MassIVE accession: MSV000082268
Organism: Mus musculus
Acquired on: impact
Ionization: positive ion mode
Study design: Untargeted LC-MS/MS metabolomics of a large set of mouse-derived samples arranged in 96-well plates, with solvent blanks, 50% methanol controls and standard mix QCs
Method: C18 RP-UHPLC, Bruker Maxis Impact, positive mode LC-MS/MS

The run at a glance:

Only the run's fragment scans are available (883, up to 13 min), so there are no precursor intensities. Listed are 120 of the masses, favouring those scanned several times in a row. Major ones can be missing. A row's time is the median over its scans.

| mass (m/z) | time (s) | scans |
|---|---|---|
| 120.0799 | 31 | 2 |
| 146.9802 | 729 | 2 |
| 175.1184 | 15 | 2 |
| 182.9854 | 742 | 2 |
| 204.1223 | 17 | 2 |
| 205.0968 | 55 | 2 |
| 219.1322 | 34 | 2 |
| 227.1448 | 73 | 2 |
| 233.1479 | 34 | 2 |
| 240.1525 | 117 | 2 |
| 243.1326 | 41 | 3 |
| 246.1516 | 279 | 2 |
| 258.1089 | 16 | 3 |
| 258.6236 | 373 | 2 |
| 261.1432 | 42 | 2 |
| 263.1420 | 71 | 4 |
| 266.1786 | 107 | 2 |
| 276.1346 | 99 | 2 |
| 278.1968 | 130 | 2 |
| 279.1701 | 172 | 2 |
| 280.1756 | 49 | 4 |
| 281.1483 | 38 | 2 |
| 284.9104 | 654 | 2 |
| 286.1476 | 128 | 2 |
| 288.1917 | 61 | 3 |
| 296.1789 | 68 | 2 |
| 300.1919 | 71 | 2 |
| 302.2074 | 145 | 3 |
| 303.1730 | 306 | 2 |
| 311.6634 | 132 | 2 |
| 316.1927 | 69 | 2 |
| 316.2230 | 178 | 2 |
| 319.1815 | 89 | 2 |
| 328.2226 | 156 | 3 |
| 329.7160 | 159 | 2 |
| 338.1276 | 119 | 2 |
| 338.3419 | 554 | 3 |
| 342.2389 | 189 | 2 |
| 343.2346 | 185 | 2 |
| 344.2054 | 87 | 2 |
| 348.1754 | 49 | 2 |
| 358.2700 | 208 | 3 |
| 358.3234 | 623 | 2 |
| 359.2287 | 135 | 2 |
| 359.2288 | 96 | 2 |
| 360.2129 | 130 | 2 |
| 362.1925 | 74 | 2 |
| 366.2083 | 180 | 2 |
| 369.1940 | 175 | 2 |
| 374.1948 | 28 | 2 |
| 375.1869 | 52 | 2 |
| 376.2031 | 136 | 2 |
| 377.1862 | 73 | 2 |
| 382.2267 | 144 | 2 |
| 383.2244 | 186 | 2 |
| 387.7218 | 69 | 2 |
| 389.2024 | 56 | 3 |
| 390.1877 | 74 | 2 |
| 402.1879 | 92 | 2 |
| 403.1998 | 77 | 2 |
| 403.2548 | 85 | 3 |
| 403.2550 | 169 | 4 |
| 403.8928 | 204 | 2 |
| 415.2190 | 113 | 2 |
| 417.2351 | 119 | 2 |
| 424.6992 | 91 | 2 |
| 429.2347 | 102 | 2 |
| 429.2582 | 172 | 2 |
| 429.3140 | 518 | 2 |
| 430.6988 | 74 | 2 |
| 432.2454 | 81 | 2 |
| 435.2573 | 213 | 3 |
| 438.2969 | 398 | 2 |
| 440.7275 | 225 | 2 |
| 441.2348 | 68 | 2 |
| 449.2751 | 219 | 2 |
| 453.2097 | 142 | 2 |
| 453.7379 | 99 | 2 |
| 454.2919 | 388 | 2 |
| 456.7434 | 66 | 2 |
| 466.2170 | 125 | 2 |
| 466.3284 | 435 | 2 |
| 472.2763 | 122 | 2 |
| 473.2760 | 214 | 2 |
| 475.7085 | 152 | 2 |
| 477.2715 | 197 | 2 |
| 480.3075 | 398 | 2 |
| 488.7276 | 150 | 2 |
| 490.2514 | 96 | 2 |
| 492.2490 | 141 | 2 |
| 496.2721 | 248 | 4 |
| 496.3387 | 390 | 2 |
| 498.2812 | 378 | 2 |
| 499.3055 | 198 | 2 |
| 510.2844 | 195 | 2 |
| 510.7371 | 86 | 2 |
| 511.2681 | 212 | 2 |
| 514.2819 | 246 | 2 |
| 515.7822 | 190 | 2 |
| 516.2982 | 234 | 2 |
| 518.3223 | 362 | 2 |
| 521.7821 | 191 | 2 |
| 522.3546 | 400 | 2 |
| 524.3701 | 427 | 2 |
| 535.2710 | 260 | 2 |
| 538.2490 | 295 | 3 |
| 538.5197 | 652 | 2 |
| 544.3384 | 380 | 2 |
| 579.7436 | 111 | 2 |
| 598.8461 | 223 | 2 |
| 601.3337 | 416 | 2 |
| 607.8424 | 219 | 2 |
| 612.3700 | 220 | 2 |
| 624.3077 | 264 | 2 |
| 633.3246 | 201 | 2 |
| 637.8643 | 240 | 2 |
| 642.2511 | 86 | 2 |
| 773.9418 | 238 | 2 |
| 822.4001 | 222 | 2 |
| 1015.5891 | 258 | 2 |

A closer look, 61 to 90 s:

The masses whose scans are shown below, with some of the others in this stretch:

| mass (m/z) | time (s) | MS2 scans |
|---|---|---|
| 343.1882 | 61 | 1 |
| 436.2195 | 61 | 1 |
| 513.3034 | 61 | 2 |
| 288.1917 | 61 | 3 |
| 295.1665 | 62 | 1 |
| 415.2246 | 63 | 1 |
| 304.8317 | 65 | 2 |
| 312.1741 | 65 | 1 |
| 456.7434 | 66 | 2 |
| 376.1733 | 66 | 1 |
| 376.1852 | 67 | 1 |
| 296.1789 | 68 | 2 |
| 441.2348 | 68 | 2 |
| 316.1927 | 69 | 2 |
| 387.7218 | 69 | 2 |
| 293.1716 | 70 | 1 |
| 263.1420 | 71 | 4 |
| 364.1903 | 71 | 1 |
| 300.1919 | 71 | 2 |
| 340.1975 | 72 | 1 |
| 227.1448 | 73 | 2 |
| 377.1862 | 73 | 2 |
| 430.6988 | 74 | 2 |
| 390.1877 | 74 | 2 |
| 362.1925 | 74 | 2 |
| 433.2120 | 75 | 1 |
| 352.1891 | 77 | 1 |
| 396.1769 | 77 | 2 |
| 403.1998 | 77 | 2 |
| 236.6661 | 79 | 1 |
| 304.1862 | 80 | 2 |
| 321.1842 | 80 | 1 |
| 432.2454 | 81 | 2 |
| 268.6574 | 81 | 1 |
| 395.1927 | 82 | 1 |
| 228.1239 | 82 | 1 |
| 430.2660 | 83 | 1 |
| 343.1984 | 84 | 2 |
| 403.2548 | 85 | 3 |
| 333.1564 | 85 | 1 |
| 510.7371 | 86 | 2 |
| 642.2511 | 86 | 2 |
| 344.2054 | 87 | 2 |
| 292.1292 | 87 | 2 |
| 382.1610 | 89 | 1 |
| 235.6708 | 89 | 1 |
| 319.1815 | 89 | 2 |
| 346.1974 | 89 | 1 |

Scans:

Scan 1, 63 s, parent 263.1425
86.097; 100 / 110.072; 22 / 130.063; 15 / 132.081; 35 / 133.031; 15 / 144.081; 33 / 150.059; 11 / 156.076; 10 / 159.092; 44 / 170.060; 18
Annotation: Likely formula C11H22N2O3S ([M+H]+, ion C11H23N2O3S+). Likely class: Carboxylic acids and derivatives. A better scan would help confirm this.

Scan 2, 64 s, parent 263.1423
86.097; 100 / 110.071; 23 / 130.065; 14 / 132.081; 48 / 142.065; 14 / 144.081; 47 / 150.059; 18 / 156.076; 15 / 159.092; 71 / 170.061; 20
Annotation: Likely formula C11H22N2O3S ([M+H]+, ion C11H23N2O3S+). Likely class: Carboxylic acids and derivatives. A better scan would help confirm this.

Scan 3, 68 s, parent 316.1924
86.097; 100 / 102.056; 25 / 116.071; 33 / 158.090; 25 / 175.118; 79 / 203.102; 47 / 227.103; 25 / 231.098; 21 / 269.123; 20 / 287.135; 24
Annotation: By mass alone: 116.071 C5H10NO2+, 102.056 C4H8NO2+, 86.097 C5H12N+. Often a marker: 86.097 (leucine or isoleucine immonium); isomers are possible. No formula scored well. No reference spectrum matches.

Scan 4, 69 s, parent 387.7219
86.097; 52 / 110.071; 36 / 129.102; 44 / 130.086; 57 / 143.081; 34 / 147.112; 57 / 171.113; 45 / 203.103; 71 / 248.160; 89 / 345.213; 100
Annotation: By mass alone: 147.112 C6H15N2O2+, 143.081 C6H11N2O2+, 130.086 C6H12NO2+. No formula scored well. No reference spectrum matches.

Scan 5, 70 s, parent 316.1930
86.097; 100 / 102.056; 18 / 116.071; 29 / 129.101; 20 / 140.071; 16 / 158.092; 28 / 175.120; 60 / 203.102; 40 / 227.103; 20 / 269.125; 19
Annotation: By mass alone: 140.071 C7H10NO2+, 116.071 C5H10NO2+, 86.097 C5H12N+. Often a marker: 86.097 (leucine or isoleucine immonium); isomers are possible. No formula scored well. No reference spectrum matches.

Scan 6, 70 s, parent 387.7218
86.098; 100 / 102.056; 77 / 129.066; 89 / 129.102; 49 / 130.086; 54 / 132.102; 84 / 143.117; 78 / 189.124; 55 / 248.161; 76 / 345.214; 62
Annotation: By mass alone: 132.102 C6H14NO2+, 129.066 C5H9N2O2+. No formula scored well. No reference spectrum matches.

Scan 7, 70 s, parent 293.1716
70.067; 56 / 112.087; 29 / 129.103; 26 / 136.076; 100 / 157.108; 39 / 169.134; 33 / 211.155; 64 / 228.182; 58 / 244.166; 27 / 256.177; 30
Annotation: By mass alone: 169.134 C9H17N2O+. No formula scored well. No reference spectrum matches.

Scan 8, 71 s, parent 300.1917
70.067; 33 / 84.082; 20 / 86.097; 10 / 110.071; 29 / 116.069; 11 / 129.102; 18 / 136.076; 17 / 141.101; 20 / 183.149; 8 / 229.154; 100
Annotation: Likely formula C14H25N3O4 ([M+H]+, ion C14H26N3O4+). A better scan would help confirm this.

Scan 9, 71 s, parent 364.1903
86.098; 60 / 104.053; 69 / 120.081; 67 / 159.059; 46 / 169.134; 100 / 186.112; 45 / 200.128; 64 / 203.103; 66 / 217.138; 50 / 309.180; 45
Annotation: By mass alone: 169.134 C9H17N2O+. No formula scored well. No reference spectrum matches.

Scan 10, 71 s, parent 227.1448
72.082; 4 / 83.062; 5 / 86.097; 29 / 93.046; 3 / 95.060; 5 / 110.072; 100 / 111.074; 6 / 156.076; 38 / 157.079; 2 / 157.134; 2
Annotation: No formula scored well. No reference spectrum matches.

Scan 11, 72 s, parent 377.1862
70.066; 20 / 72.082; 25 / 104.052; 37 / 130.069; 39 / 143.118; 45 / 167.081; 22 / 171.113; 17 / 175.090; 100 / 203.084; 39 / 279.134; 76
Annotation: By mass alone: 171.113 C8H15N2O2+, 143.118 C7H15N2O+. No formula scored well. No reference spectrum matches.

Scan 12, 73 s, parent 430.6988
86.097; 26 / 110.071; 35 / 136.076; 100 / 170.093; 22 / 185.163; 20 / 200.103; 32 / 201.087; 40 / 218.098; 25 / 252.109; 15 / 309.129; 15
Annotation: By mass alone: 136.076 C8H10NO+, 110.071 C5H8N3+. Often a marker: 136.076 (tyrosine immonium), 110.071 (histidine immonium); isomers are possible. No formula scored well. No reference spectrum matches.

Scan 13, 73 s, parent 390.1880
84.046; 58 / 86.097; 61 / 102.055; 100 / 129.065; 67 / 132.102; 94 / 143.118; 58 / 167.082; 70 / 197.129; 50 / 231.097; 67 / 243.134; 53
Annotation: [M+H]+ of C16H27N3O8; a weak lead is Glu-Glu-Ile, CCC(C)C(NC(=O)C(CCC(=O)O)NC(=O)C(N)CCC(=O)O)C(=O)O or something close to it.

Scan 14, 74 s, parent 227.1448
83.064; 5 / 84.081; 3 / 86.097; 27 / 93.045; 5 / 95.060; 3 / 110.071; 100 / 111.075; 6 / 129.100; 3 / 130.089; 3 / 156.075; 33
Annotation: No formula scored well. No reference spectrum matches.

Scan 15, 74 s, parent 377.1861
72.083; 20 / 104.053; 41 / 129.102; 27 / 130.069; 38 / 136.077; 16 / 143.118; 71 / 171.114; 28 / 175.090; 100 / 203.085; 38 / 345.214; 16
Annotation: By mass alone: 143.118 C7H15N2O+. No formula scored well. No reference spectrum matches.

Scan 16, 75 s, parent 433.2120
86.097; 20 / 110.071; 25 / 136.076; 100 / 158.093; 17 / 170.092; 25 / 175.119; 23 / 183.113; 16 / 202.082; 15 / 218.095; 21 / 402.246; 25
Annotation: By mass alone: 170.092 C7H12N3O2+, 136.076 C8H10NO+, 86.097 C5H12N+. Often a marker: 136.076 (tyrosine immonium); isomers are possible. No formula scored well. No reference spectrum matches.

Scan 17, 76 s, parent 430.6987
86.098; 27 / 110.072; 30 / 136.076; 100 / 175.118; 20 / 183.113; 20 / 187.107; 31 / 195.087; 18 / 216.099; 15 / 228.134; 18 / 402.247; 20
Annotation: By mass alone: 136.076 C8H10NO+. Often a marker: 136.076 (tyrosine immonium); isomers are possible. No formula scored well. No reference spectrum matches.

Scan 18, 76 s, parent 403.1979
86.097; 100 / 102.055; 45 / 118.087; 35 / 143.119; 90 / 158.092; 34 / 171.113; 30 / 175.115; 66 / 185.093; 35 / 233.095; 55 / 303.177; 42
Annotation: By mass alone: 118.087 C5H12NO2+, 102.055 C4H8NO2+. No formula scored well. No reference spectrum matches.

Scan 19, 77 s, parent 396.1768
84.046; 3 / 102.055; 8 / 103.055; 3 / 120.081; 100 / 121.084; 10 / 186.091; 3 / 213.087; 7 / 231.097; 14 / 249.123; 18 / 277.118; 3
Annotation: [M+H]+ of C18H25N3O7; a weak lead is Phe-Glu-Thr, CC(O)C(NC(=O)C(CCC(=O)O)NC(=O)C(N)Cc1ccccc1)C(=O)O or something close to it.
Chance of each structure for C18H25N3O7 [M+H]+:
  Phe-Glu-Thr, CC(O)C(NC(=O)C(CCC(=O)O)NC(=O)C(N)Cc1ccccc1)C(=O)O (40%)
  Glu-Phe-Thr, CC(O)C(NC(=O)C(Cc1ccccc1)NC(=O)C(N)CCC(=O)O)C(=O)O (20%)
  none of these (40%)

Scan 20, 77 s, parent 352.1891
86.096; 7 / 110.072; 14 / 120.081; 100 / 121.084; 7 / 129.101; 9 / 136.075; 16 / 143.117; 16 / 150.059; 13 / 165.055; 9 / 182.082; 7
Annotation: By mass alone: 86.096 C5H12N+. Formula candidates: C14H30N3O5S+ 0.10. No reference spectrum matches.

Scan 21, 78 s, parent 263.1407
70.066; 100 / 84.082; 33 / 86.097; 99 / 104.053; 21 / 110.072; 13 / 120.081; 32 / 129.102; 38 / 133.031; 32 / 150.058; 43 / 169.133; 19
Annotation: Likely formula C11H22N2O3S ([M+H]+, ion C11H23N2O3S+). A better scan would help confirm this.

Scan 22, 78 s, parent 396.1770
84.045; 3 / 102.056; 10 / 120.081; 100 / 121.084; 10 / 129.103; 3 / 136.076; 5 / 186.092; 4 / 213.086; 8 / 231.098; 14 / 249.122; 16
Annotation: Assigned product ions: 249.122 C13H17N2O3+, 231.098 C9H15N2O5+, 102.056 C4H8NO2+. [M+H]+ of C18H25N3O7; a weak lead is Phe-Glu-Thr, CC(O)C(NC(=O)C(CCC(=O)O)NC(=O)C(N)Cc1ccccc1)C(=O)O or something close to it.
Chance of each structure for C18H25N3O7 [M+H]+:
  Phe-Glu-Thr, CC(O)C(NC(=O)C(CCC(=O)O)NC(=O)C(N)Cc1ccccc1)C(=O)O (40%)
  Glu-Phe-Thr, CC(O)C(NC(=O)C(Cc1ccccc1)NC(=O)C(N)CCC(=O)O)C(=O)O (20%)
  none of these (40%)

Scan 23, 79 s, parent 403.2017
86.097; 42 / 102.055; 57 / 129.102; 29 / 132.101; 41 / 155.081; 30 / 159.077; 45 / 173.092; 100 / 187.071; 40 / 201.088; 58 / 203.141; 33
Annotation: By mass alone: 173.092 C7H13N2O3+, 102.055 C4H8NO2+. No formula scored well. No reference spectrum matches.

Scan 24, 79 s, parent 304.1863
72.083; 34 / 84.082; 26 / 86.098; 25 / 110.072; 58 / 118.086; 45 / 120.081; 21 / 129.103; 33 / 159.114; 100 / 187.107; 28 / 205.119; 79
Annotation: Tentative composition C13H26N3O5+.
Chance of each structure for C13H25N3O5 [M+H]+:
  Ser-Val-Val, CC(C)C(NC(=O)C(NC(=O)C(N)CO)C(C)C)C(=O)O (21%)
  Val-Ser-Val, CC(C)C(N)C(=O)NC(CO)C(=O)NC(C(=O)O)C(C)C (10%)
  none of these (69%)

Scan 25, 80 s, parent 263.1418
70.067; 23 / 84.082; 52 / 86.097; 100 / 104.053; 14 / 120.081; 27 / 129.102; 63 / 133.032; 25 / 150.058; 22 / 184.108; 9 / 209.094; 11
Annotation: Fragment formulas: 150.058 C5H12NO2S+, 133.032 C5H9O2S+, 104.053 C4H10NS+. Tentative composition C11H23N2O3S+.

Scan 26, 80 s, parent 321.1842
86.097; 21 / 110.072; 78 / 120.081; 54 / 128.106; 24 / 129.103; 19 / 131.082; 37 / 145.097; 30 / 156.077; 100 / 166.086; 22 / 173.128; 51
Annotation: By mass alone: 173.128 C8H17N2O2+, 145.097 C6H13N2O2+. No formula scored well. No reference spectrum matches.

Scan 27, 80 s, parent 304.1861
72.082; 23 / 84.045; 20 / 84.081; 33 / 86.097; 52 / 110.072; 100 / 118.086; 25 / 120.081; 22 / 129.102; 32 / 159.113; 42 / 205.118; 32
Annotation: Tentative composition C13H26N3O5+.
Chance of each structure for C13H25N3O5 [M+H]+:
  Val-Ser-Val, CC(C)C(N)C(=O)NC(CO)C(=O)NC(C(=O)O)C(C)C (15%)
  Ser-Val-Val, CC(C)C(NC(=O)C(NC(=O)C(N)CO)C(C)C)C(=O)O (14%)
  CCCC(NC(=O)C(N)CO)C(=O)NC(C(=O)O)C(C)C (in silico) (3%)
  none of these (68%)

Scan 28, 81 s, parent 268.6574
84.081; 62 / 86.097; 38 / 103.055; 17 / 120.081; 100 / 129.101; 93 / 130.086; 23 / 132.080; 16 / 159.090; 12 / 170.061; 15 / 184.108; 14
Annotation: No formula scored well. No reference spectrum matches.

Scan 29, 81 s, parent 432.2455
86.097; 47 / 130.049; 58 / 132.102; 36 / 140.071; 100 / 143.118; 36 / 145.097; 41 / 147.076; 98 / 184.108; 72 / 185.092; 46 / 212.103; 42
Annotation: Peaks explained: 184.108 C8H14N3O2+, 147.076 C5H11N2O3+, 140.071 C7H10NO2+. Tentative composition C18H34N5O7+.
Chance of each structure for C18H33N5O7 [M+H]+:
  CC(C)CC(NC(=O)C(C)NC(=O)C(NC(=O)C(N)CCC(N)=O)C(C)O)C(=O)O (in silico) (5%)
  Ala-Leu-Thr-Gln, CC(C)CC(NC(=O)C(C)N)C(=O)NC(C(=O)NC(CCC(N)=O)C(=O)O)C(C)O (3%)
  CCC(C)C(NC(=O)C(C)NC(=O)C(NC(=O)C(N)CCC(N)=O)C(C)O)C(=O)O (in silico) (3%)
  none of these (89%)

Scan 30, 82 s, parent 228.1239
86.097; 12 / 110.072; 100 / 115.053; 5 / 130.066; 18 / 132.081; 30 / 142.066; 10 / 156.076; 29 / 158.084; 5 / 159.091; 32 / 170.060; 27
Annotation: By mass alone: 159.091 C10H11N2+, 86.097 C5H12N+. Often a marker: 159.091 (tryptophan immonium); isomers are possible. Formula candidates: C12H14N5+ 0.36. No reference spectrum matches.

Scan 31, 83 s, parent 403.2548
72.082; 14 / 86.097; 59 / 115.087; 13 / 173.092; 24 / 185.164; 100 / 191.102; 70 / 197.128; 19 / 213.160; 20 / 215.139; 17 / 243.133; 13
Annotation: Likely formula C18H34N4O6 ([M+H]+, ion C18H35N4O6+). Likely class: Polypeptides.

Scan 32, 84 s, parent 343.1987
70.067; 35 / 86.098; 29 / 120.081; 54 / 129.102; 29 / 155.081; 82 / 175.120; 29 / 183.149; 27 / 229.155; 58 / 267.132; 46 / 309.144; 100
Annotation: Assigned ions: 229.155 C11H21N2O3+, 183.149 C10H19N2O+, 155.081 C7H11N2O2+. Likely formula C15H26N4O5 ([M+H]+, ion C15H27N4O5+).

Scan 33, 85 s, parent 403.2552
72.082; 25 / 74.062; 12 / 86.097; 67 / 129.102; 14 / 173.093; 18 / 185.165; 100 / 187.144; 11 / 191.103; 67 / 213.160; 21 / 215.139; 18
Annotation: Likely formula C18H34N4O6 ([M+H]+, ion C18H35N4O6+). Likely class: Polypeptides.

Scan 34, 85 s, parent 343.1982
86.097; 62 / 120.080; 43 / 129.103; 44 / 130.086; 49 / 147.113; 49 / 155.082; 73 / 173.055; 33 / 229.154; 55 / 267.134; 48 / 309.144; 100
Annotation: Likely formula C15H26N4O5 ([M+H]+, ion C15H27N4O5+).

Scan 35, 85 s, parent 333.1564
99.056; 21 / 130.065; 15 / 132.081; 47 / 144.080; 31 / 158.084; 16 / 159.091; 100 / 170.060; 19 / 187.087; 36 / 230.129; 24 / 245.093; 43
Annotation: [M+H]+ of C16H20N4O4; probably CC(N)C(=O)NC(Cc1c[nH]c2ccccc12)C(=O)NCC(=O)O or a near isomer. Likely class: Polypeptides.

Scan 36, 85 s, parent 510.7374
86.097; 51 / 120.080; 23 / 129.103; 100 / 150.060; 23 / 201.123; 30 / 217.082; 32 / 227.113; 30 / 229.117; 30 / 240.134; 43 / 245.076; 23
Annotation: No formula scored well. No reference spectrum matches.

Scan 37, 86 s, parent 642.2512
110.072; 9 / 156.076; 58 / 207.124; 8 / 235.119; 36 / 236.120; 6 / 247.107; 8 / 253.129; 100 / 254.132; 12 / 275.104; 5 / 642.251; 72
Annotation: Fragment formulas: 253.129 C11H17N4O3+, 247.107 C13H15N2O3+, 235.119 C11H15N4O2+, 207.124 C10H15N4O+, 156.076 C6H10N3O2+, 110.072 C5H8N3+. Likely formula C29H35N7O10 ([M+H]+, ion C29H36N7O10+). Likely class: Polypeptides.
Chance of each structure for C29H35N7O10 [M+H]+:
  O=C(O)CC(NC(=O)C(Cc1ccc(O)cc1)NC(=O)C1CCC(=O)N1)C(=O)N1CCCC1C(=O)NC(Cc1cnc[nH]1)C(=O)O (in silico) (22%)
  none of these (78%)

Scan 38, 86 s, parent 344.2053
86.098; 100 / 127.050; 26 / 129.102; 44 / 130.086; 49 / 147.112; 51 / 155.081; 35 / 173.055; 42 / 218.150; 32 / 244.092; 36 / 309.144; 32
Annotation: By mass alone: 155.081 C7H11N2O2+, 147.112 C6H15N2O2+, 130.086 C6H12NO2+. No formula scored well. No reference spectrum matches.

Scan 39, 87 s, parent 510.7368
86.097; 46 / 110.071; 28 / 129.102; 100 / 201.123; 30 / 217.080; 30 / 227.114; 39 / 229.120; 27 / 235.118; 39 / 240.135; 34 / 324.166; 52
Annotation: By mass alone: 110.071 C5H8N3+. Often a marker: 110.071 (histidine immonium); isomers are possible. No formula scored well. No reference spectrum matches.

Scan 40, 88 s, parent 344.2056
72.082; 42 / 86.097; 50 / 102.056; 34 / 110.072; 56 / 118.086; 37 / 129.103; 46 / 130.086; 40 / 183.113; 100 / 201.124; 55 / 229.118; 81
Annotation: By mass alone: 118.086 C5H12NO2+, 102.056 C4H8NO2+. No formula scored well. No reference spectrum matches.

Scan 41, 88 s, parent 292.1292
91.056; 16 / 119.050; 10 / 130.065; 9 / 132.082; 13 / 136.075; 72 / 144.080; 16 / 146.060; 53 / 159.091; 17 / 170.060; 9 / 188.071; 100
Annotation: Assigned product ions: 188.071 C11H10NO2+, 159.091 C10H11N2+, 146.060 C9H8NO+, 144.080 C10H10N+, 136.075 C8H10NO+, 132.082 C9H10N+. Ion formula C14H18N3O4+; adduct and structure open. Likely class: Carboxylic acids and derivatives.

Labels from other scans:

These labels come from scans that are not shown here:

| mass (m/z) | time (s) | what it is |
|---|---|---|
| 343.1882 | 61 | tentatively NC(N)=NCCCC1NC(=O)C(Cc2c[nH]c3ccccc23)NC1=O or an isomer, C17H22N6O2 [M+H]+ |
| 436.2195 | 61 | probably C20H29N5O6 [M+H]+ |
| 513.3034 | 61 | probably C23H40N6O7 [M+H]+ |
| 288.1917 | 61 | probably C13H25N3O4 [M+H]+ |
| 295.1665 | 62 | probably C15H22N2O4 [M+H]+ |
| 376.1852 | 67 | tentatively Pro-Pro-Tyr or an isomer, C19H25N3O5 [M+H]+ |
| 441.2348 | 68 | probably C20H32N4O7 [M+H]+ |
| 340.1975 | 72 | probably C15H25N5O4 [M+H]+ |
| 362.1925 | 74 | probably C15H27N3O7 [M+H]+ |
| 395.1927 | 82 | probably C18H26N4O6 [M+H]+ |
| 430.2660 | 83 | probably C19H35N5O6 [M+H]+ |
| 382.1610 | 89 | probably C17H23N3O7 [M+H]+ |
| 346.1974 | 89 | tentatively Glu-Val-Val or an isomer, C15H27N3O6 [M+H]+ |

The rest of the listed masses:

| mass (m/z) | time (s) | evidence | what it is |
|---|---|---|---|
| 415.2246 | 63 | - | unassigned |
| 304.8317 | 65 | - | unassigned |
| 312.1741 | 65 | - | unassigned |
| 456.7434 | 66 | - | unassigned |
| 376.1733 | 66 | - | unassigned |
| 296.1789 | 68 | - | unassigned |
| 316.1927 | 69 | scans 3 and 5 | unassigned |
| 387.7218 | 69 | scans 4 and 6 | unassigned |
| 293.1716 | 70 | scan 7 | unassigned |
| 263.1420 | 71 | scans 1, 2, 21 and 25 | probably C11H22N2O3S [M+H]+ |
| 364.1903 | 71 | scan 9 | unassigned |
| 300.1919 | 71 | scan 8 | probably C14H25N3O4 [M+H]+ |
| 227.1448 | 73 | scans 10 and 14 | unassigned |
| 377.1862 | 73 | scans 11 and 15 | unassigned |
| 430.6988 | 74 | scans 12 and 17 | unassigned |
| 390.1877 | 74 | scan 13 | tentatively Glu-Glu-Ile or an isomer, C16H27N3O8 [M+H]+ |
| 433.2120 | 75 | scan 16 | unassigned |
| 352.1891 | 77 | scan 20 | unassigned |
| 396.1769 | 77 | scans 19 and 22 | tentatively Phe-Glu-Thr or an isomer, C18H25N3O7 [M+H]+ |
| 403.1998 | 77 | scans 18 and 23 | unassigned |
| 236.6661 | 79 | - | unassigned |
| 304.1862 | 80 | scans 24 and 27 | tentatively C13H26N3O5+ |
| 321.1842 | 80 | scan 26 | unassigned |
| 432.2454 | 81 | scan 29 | tentatively C18H34N5O7+ |
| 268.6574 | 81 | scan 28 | unassigned |
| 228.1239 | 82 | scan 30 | unassigned |
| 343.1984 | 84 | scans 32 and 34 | probably C15H26N4O5 [M+H]+ |
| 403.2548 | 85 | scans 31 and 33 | probably C18H34N4O6 [M+H]+ |
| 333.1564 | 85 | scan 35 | likely CC(N)C(=O)NC(Cc1c[nH]c2ccccc12)C(=O)NCC(=O)O or an isomer, C16H20N4O4 [M+H]+ |
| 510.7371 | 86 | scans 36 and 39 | unassigned |
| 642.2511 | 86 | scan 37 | probably C29H35N7O10 [M+H]+ |
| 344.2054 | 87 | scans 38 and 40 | unassigned |
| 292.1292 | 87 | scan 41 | C14H18N3O4+ |
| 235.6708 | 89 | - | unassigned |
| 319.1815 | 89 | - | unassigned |